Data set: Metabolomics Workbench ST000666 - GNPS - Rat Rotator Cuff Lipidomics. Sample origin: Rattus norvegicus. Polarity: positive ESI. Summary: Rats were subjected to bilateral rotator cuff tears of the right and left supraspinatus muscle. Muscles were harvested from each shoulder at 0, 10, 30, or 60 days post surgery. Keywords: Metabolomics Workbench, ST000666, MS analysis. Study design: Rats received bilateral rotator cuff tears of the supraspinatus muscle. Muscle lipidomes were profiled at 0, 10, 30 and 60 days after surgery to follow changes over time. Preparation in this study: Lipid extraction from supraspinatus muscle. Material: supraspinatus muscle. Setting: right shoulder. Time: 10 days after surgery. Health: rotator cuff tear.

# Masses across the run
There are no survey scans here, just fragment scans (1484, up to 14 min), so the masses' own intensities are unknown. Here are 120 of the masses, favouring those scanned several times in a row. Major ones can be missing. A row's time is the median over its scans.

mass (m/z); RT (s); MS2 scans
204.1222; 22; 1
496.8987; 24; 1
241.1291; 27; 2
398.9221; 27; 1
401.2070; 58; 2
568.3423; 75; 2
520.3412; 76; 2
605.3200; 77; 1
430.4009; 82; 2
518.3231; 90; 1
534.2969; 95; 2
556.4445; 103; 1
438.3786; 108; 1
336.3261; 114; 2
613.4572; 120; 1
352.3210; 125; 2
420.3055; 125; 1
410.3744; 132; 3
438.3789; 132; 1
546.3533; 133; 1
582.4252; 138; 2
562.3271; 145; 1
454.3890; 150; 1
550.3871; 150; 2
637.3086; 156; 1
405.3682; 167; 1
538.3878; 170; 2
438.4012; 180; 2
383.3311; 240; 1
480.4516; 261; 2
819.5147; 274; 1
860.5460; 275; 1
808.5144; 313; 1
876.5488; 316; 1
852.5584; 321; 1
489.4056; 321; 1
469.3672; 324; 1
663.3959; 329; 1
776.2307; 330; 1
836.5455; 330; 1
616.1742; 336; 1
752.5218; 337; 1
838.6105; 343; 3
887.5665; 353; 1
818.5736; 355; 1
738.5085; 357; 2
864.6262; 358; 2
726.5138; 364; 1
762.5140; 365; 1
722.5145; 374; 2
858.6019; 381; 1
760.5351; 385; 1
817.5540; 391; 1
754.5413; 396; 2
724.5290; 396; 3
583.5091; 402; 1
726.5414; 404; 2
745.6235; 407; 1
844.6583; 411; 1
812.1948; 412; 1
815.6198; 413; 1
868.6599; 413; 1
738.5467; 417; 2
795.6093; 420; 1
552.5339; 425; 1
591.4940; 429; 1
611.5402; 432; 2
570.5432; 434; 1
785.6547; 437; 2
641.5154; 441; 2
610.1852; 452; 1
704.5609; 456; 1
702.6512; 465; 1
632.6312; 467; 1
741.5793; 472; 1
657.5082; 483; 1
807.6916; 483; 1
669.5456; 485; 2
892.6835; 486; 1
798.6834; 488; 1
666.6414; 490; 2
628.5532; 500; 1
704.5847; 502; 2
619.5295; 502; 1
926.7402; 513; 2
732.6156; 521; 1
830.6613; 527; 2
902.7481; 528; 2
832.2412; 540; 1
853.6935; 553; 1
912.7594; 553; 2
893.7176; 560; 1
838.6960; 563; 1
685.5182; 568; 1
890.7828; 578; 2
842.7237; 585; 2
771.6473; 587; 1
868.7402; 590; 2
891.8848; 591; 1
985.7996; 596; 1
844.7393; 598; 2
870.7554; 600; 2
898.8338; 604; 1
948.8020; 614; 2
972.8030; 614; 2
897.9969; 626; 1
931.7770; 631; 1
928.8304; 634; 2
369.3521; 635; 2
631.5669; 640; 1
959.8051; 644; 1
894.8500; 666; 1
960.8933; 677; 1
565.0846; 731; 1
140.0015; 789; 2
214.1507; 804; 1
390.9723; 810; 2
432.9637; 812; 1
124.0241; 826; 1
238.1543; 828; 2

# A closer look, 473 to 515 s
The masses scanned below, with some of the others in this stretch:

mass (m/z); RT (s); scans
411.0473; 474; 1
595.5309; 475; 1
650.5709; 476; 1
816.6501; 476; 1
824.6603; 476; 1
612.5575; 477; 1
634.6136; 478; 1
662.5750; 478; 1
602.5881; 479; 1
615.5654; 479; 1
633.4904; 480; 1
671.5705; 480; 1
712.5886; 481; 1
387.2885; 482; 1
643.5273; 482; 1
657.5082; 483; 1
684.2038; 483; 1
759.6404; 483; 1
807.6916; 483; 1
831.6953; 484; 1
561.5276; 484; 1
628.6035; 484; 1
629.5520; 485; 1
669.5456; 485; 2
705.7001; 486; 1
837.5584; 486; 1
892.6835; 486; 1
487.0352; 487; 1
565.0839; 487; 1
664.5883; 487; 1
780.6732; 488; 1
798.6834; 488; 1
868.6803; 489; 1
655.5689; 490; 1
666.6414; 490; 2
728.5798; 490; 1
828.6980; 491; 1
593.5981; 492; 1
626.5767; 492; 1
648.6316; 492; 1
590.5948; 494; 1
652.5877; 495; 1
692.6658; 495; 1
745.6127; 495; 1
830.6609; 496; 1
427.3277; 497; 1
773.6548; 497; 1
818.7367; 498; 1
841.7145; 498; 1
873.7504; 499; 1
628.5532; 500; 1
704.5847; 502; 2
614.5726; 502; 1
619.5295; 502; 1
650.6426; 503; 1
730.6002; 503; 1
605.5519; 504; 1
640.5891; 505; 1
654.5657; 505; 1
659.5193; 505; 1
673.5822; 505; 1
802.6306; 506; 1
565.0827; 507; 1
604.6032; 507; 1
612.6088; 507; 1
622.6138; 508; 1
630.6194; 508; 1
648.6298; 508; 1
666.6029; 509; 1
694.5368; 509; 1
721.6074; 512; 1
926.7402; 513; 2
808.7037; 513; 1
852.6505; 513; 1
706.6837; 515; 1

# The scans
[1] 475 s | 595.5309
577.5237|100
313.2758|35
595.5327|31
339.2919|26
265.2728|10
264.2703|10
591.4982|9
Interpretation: The ion is C37H71O5+. Class: Glycerolipids.
Peak formulas, by exact mass: 313.2758 = C19H37O3+; 339.2919 = C21H39O3+; 577.5237 = C37H69O4+; 595.5327 = C37H71O5+ precursor

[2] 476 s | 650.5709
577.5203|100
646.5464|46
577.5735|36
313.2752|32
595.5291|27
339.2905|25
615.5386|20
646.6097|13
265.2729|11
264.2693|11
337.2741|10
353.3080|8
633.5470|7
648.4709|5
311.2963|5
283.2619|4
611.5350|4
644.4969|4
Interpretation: Ion formula probably C40H76NO5+.
Peak formulas, by exact mass: 264.2693 = C18H34N+; 311.2963 = C20H39O2+; 313.2752 = C19H37O3+; 337.2741 = C21H37O3+; 339.2905 = C21H39O3+; 577.5203 = C37H69O4+; 595.5291 = C37H71O5+; 615.5386 = C40H71O4+; 633.5470 = C40H73O5+

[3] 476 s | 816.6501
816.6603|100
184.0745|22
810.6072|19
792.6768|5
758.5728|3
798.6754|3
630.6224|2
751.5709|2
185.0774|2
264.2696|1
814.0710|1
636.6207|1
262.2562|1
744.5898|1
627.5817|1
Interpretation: PC 38:1, C46H90NO8P, [M+H]+; phosphatidylcholine by its class-specific fragments. Only the total of carbons and double bonds is known.
Peak formulas, by exact mass: 184.0745 = C5H15NO4P+; 630.6224 = C42H80NO2+; 758.5728 = C42H81NO8P+

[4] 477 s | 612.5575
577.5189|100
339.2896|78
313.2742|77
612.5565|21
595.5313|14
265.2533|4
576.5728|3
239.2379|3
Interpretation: diacylglycerol; DG 16:0_18:1; C37H70O5; [M+NH4]+. Double-bond positions are not determined.
Peak formulas, by exact mass: 313.2742 = C19H37O3+; 339.2896 = C21H39O3+; 577.5189 = C37H69O4+; 595.5313 = C37H71O5+; 612.5565 = C37H74NO5+ precursor

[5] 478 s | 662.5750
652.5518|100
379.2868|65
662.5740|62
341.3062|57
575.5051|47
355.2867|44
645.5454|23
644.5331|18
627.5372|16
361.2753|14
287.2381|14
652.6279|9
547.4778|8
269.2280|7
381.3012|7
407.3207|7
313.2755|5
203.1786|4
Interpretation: The fragments point to diacylglycerol: DG 18:0_20:4, C41H72O5, [M+NH4]+.
Peak formulas, by exact mass: 269.2280 = C20H29+; 287.2381 = C20H31O+; 313.2755 = C19H37O3+; 341.3062 = C21H41O3+; 355.2867 = C21H39O4+; 361.2753 = C23H37O3+; 379.2868 = C23H39O4+; 381.3012 = C23H41O4+; 575.5051 = C37H67O4+; 627.5372 = C41H71O4+; 645.5454 = C41H73O5+; 662.5740 = C41H76NO5+ precursor

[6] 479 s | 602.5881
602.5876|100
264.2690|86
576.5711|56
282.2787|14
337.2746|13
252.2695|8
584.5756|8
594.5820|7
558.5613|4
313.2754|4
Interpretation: The ion is C40H76NO2+.
Peak formulas, by exact mass: 252.2695 = C17H34N+; 264.2690 = C18H34N+; 282.2787 = C18H36NO+; 558.5613 = C38H72NO+; 576.5711 = C38H74NO2+; 584.5756 = C40H74NO+; 602.5876 = C40H76NO2+ precursor

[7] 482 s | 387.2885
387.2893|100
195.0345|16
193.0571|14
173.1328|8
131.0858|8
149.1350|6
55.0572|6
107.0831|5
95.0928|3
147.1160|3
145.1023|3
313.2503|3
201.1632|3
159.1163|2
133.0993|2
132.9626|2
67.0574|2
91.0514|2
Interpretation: Small ions: 173.1328 C13H17+, 145.1023 C11H13+, 131.0858 C10H11+.

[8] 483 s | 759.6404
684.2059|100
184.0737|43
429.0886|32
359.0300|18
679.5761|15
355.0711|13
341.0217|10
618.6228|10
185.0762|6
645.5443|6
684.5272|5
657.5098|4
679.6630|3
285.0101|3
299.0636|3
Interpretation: Ion formula probably C43H88N2O6P+.

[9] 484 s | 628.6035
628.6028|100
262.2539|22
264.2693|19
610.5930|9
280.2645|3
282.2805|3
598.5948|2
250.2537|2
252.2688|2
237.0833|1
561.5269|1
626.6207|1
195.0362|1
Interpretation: The ion is C42H78NO2+. Class: Sphingolipids.
Peak formulas, by exact mass: 250.2537 = C17H32N+; 252.2688 = C17H34N+; 262.2539 = C18H32N+; 264.2693 = C18H34N+; 280.2645 = C18H34NO+; 282.2805 = C18H36NO+; 598.5948 = C41H76NO+; 610.5930 = C42H76NO+; 628.6028 = C42H78NO2+ precursor

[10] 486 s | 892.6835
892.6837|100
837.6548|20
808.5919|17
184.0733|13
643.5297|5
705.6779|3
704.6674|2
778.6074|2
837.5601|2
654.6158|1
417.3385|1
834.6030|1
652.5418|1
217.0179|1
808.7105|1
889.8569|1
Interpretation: [M+H]+ of PC 44:5, C52H94NO8P (rule-based lipid annotation). Only the total of carbons and double bonds is known.
Peak formulas, by exact mass: 184.0733 = C5H15NO4P+; 417.3385 = C27H45O3+; 643.5297 = C41H71O5+; 705.6779 = C46H89O4+; 892.6837 = C52H95NO8P+ precursor

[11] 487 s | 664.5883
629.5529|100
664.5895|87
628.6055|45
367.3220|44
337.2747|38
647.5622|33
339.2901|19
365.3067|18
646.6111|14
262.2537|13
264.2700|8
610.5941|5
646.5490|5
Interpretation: Lipid: DG 38:3 (C41H74O5, [M+NH4]+). Only the total of carbons and double bonds is known.
Peak formulas, by exact mass: 262.2537 = C18H32N+; 264.2700 = C18H34N+; 337.2747 = C21H37O3+; 339.2901 = C21H39O3+; 365.3067 = C23H41O3+; 367.3220 = C23H43O3+; 629.5529 = C41H73O4+; 647.5622 = C41H75O5+; 664.5895 = C41H78NO5+ precursor

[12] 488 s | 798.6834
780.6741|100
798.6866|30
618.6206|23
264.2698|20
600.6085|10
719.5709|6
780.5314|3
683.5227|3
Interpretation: C47H92NO8+; most likely C47H91NO8 as [M+H]+. No structure assigned. Class: Sphingolipids.
Peak formulas, by exact mass: 264.2698 = C18H34N+; 600.6085 = C41H78NO+; 618.6206 = C41H80NO2+; 780.6741 = C47H90NO7+; 798.6866 = C47H92NO8+ precursor

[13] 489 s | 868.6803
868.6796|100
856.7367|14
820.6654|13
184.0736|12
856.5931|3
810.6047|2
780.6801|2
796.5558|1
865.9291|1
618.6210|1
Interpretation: [M+H]+ of PC 42:3, C50H94NO8P (rule-based lipid annotation). Only the total of carbons and double bonds is known.
Peak formulas, by exact mass: 184.0736 = C5H15NO4P+; 618.6210 = C41H80NO2+; 810.6047 = C46H85NO8P+; 868.6796 = C50H95NO8P+ precursor

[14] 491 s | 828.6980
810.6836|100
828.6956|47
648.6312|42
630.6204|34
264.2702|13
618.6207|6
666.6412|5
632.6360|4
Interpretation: C48H94NO9+; most likely C48H93NO9 as [M+H]+. No structure assigned. Class: Sphingolipids.
Peak formulas, by exact mass: 264.2702 = C18H34N+; 618.6207 = C41H80NO2+; 630.6204 = C42H80NO2+; 632.6360 = C42H82NO2+; 648.6312 = C42H82NO3+; 666.6412 = C42H84NO4+; 810.6836 = C48H92NO8+; 828.6956 = C48H94NO9+ precursor

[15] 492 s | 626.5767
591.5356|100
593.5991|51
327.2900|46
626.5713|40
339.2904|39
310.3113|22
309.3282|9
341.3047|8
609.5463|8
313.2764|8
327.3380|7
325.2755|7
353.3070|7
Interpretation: The ion is C38H76NO5+. Class: Glycerolipids.
Peak formulas, by exact mass: 310.3113 = C20H40NO+; 325.2755 = C20H37O3+; 327.2900 = C20H39O3+; 339.2904 = C21H39O3+; 341.3047 = C21H41O3+; 353.3070 = C22H41O3+; 591.5356 = C38H71O4+; 609.5463 = C38H73O5+; 626.5713 = C38H76NO5+ precursor

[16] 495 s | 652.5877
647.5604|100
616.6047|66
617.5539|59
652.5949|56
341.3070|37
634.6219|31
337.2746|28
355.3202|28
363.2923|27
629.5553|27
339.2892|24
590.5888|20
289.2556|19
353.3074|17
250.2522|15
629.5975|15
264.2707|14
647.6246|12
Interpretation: DG 37:2, C40H74O5, [M+NH4]+; diacylglycerol by its class-specific fragments. Only the total of carbons and double bonds is known.
Peak formulas, by exact mass: 264.2707 = C18H34N+; 337.2746 = C21H37O3+; 339.2892 = C21H39O3+; 341.3070 = C21H41O3+; 353.3074 = C22H41O3+; 355.3202 = C22H43O3+; 590.5888 = C39H76NO2+; 617.5539 = C40H73O4+; 652.5949 = C40H78NO5+ precursor

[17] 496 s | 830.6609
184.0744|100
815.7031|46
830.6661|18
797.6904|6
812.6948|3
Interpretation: PC 39:1, C47H92NO8P, [M+H]+; phosphatidylcholine by its class-specific fragments.
Peak formulas, by exact mass: 184.0744 = C5H15NO4P+; 830.6661 = C47H93NO8P+ precursor

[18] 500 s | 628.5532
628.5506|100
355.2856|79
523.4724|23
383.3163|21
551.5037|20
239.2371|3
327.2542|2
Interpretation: C37H74NO6+; most likely C37H70O6 as [M+NH4]+. No structure assigned. Class: Glycerolipids.
Peak formulas, by exact mass: 355.2856 = C21H39O4+; 383.3163 = C23H43O4+; 523.4724 = C33H63O4+; 551.5037 = C35H67O4+; 628.5506 = C37H74NO6+ precursor

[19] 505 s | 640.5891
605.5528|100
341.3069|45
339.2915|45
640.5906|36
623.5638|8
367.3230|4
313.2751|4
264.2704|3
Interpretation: Lipid: DG 18:0_18:1 (C39H74O5, [M+NH4]+). Chain lengths come from the fragments; sn-positions and double-bond positions are open.
Peak formulas, by exact mass: 339.2915 = C21H39O3+; 341.3069 = C21H41O3+; 605.5528 = C39H73O4+; 623.5638 = C39H75O5+; 640.5906 = C39H78NO5+ precursor

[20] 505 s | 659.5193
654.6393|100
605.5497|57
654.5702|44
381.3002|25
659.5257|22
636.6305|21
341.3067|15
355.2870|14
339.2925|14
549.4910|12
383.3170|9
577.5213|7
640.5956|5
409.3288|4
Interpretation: Ion formula probably C39H72NaO6+. Another ion of the same compound would help confirm this. Some main peaks are unassigned, so the spectrum may be mixed.

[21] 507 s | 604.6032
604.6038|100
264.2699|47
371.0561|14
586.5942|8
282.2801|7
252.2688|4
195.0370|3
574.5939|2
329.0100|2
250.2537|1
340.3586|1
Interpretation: The ion is C40H78NO2+. Class: Sphingolipids.
Peak formulas, by exact mass: 252.2688 = C17H34N+; 264.2699 = C18H34N+; 282.2801 = C18H36NO+; 574.5939 = C39H76NO+; 586.5942 = C40H76NO+; 604.6038 = C40H78NO2+ precursor

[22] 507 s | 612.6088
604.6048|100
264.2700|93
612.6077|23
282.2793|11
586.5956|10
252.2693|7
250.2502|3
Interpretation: The ion is C42H78NO+. Another ion of the same compound would help confirm this.
Peak formulas, by exact mass: 252.2693 = C17H34N+; 264.2700 = C18H34N+; 282.2793 = C18H36NO+; 586.5956 = C40H76NO+; 612.6077 = C42H78NO+ precursor

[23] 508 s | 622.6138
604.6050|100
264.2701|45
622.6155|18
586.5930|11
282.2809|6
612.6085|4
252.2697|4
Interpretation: Level 3: Cer 18:1;O2/22:0 | C40H79NO3 | [M+H]+.
Peak formulas, by exact mass: 264.2701 = C18H34N+; 282.2809 = C18H36NO+; 586.5930 = C40H76NO+; 604.6050 = C40H78NO2+; 622.6155 = C40H80NO3+ precursor

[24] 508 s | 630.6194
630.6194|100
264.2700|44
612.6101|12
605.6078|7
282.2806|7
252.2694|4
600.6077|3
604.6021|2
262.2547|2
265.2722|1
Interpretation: The ion is C42H80NO2+. Class: Sphingolipids.
Peak formulas, by exact mass: 252.2694 = C17H34N+; 262.2547 = C18H32N+; 264.2700 = C18H34N+; 282.2806 = C18H36NO+; 600.6077 = C41H78NO+; 604.6021 = C40H78NO2+; 612.6101 = C42H78NO+; 630.6194 = C42H80NO2+ precursor

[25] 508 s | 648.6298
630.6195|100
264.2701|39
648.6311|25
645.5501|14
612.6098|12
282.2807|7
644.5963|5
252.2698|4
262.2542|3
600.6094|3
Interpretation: Cer 18:1;O2/24:1, C42H81NO3, [M+H]+; ceramide by its class-specific fragments. Double-bond positions are not determined.
Peak formulas, by exact mass: 264.2701 = C18H34N+; 282.2807 = C18H36NO+; 612.6098 = C42H78NO+; 630.6195 = C42H80NO2+; 648.6311 = C42H82NO3+ precursor

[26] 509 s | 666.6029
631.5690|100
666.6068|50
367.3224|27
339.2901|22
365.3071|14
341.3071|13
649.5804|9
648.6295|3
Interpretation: diacylglycerol; DG 38:2; C41H76O5; [M+NH4]+. Only the total of carbons and double bonds is known.
Peak formulas, by exact mass: 339.2901 = C21H39O3+; 341.3071 = C21H41O3+; 365.3071 = C23H41O3+; 367.3224 = C23H43O3+; 631.5690 = C41H75O4+; 649.5804 = C41H77O5+; 666.6068 = C41H80NO5+ precursor

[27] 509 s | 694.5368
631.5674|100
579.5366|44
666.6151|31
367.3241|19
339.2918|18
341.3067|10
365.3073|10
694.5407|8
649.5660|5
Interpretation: Reads as inorganic or metal-containing ion.

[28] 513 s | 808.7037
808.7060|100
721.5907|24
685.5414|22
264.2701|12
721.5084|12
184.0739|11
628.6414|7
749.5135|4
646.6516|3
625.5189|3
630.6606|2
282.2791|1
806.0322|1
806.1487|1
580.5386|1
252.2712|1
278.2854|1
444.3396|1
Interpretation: Mass differences fit C6H10O5 to 646.6516, C6H12O6 to 628.6414.

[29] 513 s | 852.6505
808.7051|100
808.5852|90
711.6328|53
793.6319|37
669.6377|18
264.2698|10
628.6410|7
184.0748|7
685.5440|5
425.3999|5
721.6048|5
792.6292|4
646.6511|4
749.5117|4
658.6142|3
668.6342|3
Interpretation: Ion formula probably C49H91NO8P+. Class: Glycerophospholipids.
Peak formulas, by exact mass: 184.0748 = C5H15NO4P+; 264.2698 = C18H34N+; 425.3999 = C27H53O3+; 628.6410 = C43H82NO+; 669.6377 = C42H85O5+; 711.6328 = C47H83O4+; 792.6292 = C47H87NO6P+; 808.5852 = C46H83NO8P+

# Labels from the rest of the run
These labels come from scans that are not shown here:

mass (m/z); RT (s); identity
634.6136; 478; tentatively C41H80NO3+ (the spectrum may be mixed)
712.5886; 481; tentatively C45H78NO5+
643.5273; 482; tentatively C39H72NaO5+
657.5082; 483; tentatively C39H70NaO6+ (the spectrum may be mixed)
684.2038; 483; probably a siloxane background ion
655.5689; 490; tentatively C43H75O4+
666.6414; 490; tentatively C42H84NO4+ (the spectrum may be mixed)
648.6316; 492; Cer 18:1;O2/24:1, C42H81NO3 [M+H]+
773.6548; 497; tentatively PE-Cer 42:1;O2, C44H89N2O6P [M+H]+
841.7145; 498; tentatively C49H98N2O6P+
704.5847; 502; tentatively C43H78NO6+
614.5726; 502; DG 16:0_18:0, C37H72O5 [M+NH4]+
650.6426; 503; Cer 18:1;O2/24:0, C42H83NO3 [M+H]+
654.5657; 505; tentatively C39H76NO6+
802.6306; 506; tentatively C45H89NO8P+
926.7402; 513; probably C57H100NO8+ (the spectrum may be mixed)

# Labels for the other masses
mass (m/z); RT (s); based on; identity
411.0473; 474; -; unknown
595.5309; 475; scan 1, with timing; probably [M+H]+ of the molecule that gives 612.5575 (DG 16:0_18:1)
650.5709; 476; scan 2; tentatively C40H76NO5+
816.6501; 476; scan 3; PC 38:1, C46H90NO8P [M+H]+
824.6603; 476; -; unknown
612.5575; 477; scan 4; DG 16:0_18:1, C37H70O5 [M+NH4]+
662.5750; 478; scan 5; DG 18:0_20:4, C41H72O5 [M+NH4]+
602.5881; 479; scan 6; C40H76NO2+
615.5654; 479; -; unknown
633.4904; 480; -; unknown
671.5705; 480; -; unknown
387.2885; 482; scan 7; unknown
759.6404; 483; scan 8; tentatively C43H88N2O6P+
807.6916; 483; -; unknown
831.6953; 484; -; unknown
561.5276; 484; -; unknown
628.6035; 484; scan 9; C42H78NO2+
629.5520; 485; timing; probably [M+H-H2O]+ of the molecule that gives 664.5883 (DG 38:3)
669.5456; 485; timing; probably [M+Na]+ of the molecule that gives 664.5883 (DG 38:3)
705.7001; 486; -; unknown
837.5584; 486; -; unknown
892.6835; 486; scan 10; PC 44:5, C52H94NO8P [M+H]+
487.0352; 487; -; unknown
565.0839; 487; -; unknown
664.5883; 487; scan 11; DG 38:3, C41H74O5 [M+NH4]+
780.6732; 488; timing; probably [M+H-H2O]+ of the molecule that gives 798.6834 (C47H91NO8)
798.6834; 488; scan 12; probably C47H91NO8 [M+H]+
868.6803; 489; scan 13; PC 42:3, C50H94NO8P [M+H]+
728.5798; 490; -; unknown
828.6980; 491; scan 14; probably C48H93NO9 [M+H]+
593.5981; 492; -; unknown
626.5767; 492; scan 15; C38H76NO5+
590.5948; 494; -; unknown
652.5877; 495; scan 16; DG 37:2, C40H74O5 [M+NH4]+
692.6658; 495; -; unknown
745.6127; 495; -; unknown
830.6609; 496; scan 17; PC 39:1, C47H92NO8P [M+H]+
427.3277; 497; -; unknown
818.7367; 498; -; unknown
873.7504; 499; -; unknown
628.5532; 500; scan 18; probably C37H70O6 [M+NH4]+
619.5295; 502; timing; probably [M+Na]+ of the molecule that gives 614.5726 (DG 16:0_18:0)
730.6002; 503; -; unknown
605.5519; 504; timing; probably [M+H-H2O]+ of the molecule that gives 640.5891 (DG 18:0_18:1)
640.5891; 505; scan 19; DG 18:0_18:1, C39H74O5 [M+NH4]+
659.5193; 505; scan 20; tentatively C39H72NaO6+ (the spectrum may be mixed)
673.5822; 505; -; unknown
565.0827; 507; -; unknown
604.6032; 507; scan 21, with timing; probably [M+H-H2O]+ of the molecule that gives 622.6138 (Cer 18:1;O2/22:0)
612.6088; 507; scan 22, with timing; probably [M+H-2H2O]+ of the molecule that gives 648.6298 (Cer 18:1;O2/24:1)
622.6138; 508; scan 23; Cer 18:1;O2/22:0, C40H79NO3 [M+H]+
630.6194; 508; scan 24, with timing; probably [M+H-H2O]+ of the molecule that gives 648.6298 (Cer 18:1;O2/24:1)
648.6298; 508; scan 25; Cer 18:1;O2/24:1, C42H81NO3 [M+H]+
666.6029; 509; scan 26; DG 38:2, C41H76O5 [M+NH4]+
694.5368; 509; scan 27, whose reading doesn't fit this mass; unknown
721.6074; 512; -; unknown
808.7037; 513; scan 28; unknown
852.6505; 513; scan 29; tentatively C49H91NO8P+
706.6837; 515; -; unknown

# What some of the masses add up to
- At 477 s, 2 masses probably come from one molecule, DG 16:0_18:1 (C37H70O5): 612.5575 [M+NH4]+ and 595.5309 [M+H]+.
- At 487 s, 3 masses probably come from one molecule, DG 38:3 (C41H74O5): 664.5883 [M+NH4]+, 669.5456 [M+Na]+ and 629.5520 [M+H-H2O]+.
- At 488 s, 2 masses probably come from one molecule, C47H91NO8: 798.6834 [M+H]+ and 780.6732 [M+H-H2O]+.
- At 502 s, 2 masses probably come from one molecule, DG 16:0_18:0 (C37H72O5): 614.5726 [M+NH4]+ and 619.5295 [M+Na]+.
- At 505 s, 2 masses probably come from one molecule, DG 18:0_18:1 (C39H74O5): 640.5891 [M+NH4]+ and 605.5519 [M+H-H2O]+.
- At 508 s, 2 masses probably come from one molecule, Cer 18:1;O2/22:0 (C40H79NO3): 622.6138 [M+H]+ and 604.6032 [M+H-H2O]+.
- At 508 s, 3 masses probably come from one molecule, Cer 18:1;O2/24:1 (C42H81NO3): 648.6298 [M+H]+, 630.6194 [M+H-H2O]+ and 612.6088 [M+H-2H2O]+.